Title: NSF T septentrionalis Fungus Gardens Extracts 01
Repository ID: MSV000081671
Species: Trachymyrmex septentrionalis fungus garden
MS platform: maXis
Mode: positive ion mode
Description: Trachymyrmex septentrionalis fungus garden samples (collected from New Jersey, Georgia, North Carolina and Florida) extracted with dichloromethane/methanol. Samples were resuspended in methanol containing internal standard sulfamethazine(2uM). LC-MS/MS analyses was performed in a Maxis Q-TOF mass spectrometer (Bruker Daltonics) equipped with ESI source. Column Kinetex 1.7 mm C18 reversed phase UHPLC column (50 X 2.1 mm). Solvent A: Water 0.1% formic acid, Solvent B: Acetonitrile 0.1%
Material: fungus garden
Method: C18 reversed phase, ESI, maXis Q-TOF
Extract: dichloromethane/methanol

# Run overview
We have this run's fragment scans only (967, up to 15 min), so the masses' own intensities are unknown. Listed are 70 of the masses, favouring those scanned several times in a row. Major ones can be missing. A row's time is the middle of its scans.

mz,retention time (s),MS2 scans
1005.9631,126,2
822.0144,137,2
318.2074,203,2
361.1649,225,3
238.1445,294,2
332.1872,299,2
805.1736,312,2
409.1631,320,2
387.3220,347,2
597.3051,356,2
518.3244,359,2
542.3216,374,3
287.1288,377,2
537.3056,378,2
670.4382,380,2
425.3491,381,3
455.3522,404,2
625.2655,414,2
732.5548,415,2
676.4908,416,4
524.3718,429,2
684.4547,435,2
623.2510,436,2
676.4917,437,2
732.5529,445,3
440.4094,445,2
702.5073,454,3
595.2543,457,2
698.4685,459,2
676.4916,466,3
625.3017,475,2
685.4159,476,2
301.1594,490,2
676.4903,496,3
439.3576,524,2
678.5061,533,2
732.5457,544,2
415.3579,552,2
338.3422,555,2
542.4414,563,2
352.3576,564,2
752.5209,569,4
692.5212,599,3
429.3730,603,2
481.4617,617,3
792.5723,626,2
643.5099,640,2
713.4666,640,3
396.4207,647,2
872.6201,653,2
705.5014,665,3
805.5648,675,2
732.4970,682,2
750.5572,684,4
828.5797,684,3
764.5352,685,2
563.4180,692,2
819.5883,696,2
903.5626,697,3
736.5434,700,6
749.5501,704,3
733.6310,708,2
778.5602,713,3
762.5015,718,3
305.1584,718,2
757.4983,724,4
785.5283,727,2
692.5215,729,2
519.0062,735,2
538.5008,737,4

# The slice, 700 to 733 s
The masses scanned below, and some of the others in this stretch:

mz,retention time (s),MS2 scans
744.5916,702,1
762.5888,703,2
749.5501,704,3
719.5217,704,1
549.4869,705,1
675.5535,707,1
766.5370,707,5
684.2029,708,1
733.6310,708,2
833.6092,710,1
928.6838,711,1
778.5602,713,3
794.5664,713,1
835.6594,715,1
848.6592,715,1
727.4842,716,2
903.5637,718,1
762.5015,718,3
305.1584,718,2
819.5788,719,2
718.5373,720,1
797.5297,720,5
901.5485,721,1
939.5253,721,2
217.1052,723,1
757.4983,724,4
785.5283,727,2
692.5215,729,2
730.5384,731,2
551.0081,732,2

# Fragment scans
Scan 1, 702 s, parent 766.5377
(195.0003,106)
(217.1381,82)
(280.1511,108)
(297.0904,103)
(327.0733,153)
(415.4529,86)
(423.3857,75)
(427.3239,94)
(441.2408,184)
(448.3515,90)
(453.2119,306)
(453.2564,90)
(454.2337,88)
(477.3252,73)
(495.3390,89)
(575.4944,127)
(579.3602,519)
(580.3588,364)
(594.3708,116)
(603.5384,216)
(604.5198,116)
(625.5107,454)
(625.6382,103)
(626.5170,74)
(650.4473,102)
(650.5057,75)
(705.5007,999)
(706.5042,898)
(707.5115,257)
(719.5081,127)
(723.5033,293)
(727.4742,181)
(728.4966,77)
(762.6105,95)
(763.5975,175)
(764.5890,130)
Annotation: Tentative composition C43H77NO8P+. Some main peaks are unassigned, so the spectrum may be mixed.

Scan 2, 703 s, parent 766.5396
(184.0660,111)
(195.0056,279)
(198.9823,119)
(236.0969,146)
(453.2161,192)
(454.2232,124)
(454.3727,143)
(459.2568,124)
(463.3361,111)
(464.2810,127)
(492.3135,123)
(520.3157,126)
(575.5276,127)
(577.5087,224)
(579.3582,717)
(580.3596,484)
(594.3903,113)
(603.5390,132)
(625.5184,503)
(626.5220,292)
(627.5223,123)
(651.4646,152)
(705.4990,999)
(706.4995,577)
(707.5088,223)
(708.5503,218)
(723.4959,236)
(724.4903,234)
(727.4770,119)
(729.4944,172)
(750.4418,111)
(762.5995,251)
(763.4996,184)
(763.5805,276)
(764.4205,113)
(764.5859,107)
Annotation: Tentative composition C43H77NO8P+. A better scan would help confirm this.

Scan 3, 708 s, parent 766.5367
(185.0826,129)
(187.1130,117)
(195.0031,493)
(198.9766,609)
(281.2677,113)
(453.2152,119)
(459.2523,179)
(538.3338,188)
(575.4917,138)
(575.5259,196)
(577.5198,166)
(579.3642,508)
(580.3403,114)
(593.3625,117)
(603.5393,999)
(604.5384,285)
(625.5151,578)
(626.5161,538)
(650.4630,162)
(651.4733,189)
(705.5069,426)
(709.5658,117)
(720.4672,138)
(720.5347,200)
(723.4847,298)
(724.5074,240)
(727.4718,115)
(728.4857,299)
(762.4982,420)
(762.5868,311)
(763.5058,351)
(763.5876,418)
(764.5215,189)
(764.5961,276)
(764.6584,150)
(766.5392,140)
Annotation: PE 38:5, C43H76NO8P, [M+H]+; phosphatidylethanolamine by its class-specific fragments.
Assigned peaks: m/z 185.0826 C12H11NO+•; m/z 459.2523 C23H40O7P+; m/z 575.4917 C36H65NO4+•; m/z 577.5198 C37H69O4+; m/z 580.3403 C31H51NO7P+; m/z 603.5393 C42H69NO+•; m/z 626.5161 C40H68NO4+; m/z 651.4733 C38H68O6P+; m/z 705.5069 C41H72NO6P+•; m/z 720.5347 C42H75NO6P+; m/z 723.4847 C40H70NO8P+•; m/z 766.5392 C43H77NO8P+ (precursor)

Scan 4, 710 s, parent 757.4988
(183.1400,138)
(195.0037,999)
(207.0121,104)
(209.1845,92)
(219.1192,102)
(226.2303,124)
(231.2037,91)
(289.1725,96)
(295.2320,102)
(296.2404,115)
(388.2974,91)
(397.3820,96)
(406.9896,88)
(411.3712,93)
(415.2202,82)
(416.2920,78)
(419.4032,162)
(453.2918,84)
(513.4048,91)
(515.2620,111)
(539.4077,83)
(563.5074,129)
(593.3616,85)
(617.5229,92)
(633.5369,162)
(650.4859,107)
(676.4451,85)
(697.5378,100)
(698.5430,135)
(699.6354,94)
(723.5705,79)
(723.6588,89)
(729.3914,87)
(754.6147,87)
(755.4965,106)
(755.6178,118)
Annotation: Tentative composition C39H75NaO10P+.

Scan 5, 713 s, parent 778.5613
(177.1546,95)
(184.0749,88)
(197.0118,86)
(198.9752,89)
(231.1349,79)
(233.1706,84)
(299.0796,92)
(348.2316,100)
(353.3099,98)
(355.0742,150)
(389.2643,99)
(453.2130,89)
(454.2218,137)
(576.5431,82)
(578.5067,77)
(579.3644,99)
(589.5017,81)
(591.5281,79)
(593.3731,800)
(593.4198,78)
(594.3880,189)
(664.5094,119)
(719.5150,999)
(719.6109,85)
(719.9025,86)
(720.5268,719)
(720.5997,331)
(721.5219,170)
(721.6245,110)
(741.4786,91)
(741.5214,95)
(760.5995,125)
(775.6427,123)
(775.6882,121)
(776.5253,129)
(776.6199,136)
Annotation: Tentative composition C41H81NO10P+. A better scan would help confirm this.

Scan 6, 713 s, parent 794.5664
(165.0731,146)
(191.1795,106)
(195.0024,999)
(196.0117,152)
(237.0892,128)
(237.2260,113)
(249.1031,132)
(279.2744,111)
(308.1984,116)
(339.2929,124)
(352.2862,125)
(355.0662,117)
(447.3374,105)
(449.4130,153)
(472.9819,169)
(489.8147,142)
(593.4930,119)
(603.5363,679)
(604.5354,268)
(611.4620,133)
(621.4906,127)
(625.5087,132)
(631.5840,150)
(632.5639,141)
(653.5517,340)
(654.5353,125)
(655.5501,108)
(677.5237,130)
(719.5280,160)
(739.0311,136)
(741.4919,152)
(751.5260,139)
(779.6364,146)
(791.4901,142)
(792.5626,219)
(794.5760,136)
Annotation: Tentative composition C43H82NNaO8P+. Likely class: Glycerophospholipids.
Assigned peaks: m/z 191.1795 C14H23+; m/z 195.0024 C3H9NaO6P+; m/z 339.2929 C24H37N+•; m/z 593.4930 C40H65O3+; m/z 751.5260 C41H77NaO8P+
Chance of each structure for C43H82NO8P [M+Na]+: CCCCCCCCC=CCCCCCCCC(=O)OCC(COP(=O)(O)OCCN(C)C)OC(=O)CCCCCCCC=CCCCCCCCC: 0.04; CCCCCCCCC=CCCCCCCCC(=O)OCC(COP(=O)(O)OCCNCC)OC(=O)CCCCCCCC=CCCCCCCCC: 0.04; PE-NMe2(18:0/18:2(9Z,12Z)), CCCCCC=CCC=CCCCCCCCC(=O)OC(COC(=O)CCCCCCCCCCCCCCCCC)COP(=O)(O)OCCN(C)C: 0.04; other: 0.88

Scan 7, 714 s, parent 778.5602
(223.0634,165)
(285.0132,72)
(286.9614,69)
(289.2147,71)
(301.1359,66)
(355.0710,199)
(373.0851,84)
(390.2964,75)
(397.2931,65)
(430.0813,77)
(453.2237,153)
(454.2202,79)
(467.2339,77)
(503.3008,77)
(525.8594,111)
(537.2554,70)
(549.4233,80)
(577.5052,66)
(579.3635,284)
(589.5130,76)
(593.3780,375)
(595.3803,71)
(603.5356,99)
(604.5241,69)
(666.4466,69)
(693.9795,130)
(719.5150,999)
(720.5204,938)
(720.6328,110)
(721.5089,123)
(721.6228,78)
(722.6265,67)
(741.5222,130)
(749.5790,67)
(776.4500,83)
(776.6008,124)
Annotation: Tentative composition C41H81NO10P+. This ion alone may not settle the call.

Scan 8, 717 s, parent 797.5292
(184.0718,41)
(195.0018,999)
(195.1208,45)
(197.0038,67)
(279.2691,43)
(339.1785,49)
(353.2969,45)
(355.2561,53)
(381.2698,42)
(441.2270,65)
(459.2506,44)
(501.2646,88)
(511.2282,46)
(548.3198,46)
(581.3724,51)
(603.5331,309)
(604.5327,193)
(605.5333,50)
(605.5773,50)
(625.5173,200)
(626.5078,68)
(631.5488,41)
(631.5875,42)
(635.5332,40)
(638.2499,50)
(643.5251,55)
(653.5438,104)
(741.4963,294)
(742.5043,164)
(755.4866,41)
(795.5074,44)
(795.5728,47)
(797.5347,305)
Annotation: Tentative composition C42H79NaO10P+.
Assigned peaks: m/z 195.0018 C3H9NaO6P+; m/z 279.2691 C19H35O+; m/z 459.2506 C23H40O7P+; m/z 631.5488 C37H75O7+; m/z 643.5251 C39H72NaO5+; m/z 797.5347 C42H79NaO10P+ (precursor)

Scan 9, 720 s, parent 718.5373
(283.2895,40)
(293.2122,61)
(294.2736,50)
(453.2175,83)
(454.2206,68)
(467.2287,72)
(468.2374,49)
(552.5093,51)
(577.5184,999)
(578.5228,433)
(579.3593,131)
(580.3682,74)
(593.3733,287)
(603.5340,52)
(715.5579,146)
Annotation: Fragments are those of a phosphatidylethanolamine. Mass fits PE 34:1, C39H76NO8P, as [M+H]+. Sum composition; the individual chains are not resolved.
Assigned peaks: m/z 293.2122 C18H29O3+; m/z 577.5184 C37H69O4+

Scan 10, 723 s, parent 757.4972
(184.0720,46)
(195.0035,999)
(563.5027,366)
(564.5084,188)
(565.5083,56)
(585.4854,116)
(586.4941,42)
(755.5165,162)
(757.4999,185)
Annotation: Likely formula C39H75O10P ([M+Na]+, ion C39H75NaO10P+). Likely class: Glycerophospholipids.
Assigned peaks: m/z 195.0035 C3H9NaO6P+; m/z 757.4999 C39H75NaO10P+ (precursor)

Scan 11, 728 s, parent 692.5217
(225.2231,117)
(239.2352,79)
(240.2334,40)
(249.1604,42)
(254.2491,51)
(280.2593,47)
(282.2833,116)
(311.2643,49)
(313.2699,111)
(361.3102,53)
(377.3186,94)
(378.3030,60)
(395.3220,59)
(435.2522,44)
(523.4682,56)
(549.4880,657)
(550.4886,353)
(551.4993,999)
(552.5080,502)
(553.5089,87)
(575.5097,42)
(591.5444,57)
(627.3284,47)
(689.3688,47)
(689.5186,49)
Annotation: PE 32:0, C37H74NO8P, [M+H]+; phosphatidylethanolamine by its class-specific fragments.
Assigned peaks: m/z 249.1604 C12H26O3P+; m/z 361.3102 C24H41O2+; m/z 435.2522 C21H40O7P+; m/z 549.4880 C35H65O4+

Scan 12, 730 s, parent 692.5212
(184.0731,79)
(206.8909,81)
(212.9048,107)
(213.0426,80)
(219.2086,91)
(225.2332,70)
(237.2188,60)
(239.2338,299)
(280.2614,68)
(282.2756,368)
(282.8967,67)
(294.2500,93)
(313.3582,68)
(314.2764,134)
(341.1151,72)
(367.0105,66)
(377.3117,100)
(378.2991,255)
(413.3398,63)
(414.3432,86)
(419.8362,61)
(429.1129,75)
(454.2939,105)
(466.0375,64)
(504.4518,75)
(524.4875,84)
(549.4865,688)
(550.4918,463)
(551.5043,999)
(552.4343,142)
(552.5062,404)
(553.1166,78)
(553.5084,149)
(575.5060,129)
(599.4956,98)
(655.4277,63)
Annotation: Composition C37H75NO8P+; not identified further. Likely class: Glycerophospholipids.
Assigned peaks: m/z 184.0731 C5H15NO4P+; m/z 378.2991 C23H40NO3+; m/z 454.2939 C21H45NO7P+; m/z 504.4518 C29H63NO3P+; m/z 549.4865 C35H65O4+; m/z 551.5043 C35H67O4+

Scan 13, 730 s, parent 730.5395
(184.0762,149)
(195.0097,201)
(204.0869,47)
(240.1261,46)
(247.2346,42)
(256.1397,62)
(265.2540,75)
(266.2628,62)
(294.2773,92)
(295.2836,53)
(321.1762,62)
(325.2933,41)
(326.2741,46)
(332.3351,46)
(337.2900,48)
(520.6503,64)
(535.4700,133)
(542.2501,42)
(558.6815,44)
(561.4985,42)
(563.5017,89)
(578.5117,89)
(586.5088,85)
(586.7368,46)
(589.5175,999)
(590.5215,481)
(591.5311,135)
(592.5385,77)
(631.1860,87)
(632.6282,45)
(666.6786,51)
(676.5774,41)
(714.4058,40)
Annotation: Composition C40H77NO8P+; not identified further. Likely class: Glycerophospholipids.
Assigned peaks: m/z 184.0762 C12H10NO+; m/z 204.0869 C8H14NO5+; m/z 337.2900 C25H37+; m/z 535.4700 C34H63O4+; m/z 561.4985 C33H70O4P+; m/z 563.5017 C36H67O4+; m/z 578.5117 C36H68NO4+; m/z 589.5175 C38H69O4+

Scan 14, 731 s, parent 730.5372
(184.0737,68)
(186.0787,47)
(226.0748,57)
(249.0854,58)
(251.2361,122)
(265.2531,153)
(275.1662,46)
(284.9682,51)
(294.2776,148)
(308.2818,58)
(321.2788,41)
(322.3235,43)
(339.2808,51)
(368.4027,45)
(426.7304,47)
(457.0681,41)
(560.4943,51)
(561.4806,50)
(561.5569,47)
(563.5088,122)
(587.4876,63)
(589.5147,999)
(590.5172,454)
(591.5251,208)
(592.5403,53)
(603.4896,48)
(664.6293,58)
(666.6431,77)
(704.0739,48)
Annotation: Composition C40H77NO8P+; not identified further.

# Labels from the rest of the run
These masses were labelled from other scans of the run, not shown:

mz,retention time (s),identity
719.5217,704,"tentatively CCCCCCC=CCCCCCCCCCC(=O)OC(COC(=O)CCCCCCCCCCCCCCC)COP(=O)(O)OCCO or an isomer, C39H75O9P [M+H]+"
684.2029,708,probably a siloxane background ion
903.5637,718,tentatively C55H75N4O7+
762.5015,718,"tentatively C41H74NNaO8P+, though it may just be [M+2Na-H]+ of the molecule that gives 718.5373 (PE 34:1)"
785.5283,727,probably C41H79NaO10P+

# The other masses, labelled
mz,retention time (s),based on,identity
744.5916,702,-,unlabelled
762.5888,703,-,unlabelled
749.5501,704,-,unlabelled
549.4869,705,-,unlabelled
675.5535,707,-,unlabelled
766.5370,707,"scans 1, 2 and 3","PE 38:5, C43H76NO8P [M+H]+"
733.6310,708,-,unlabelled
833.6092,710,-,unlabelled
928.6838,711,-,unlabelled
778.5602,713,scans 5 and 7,tentatively C41H81NO10P+
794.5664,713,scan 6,tentatively C43H82NNaO8P+
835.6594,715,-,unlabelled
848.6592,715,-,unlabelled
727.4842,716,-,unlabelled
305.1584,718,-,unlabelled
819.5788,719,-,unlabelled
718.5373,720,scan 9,"PE 34:1, C39H76NO8P [M+H]+"
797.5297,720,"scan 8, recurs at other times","tentatively C42H79NaO10P+ (perhaps background, or a peak's tail)"
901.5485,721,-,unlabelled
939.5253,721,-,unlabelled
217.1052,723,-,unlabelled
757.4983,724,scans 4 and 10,probably C39H75O10P [M+Na]+
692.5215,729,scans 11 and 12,"PE 32:0, C37H74NO8P [M+H]+"
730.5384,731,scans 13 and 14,C40H77NO8P+
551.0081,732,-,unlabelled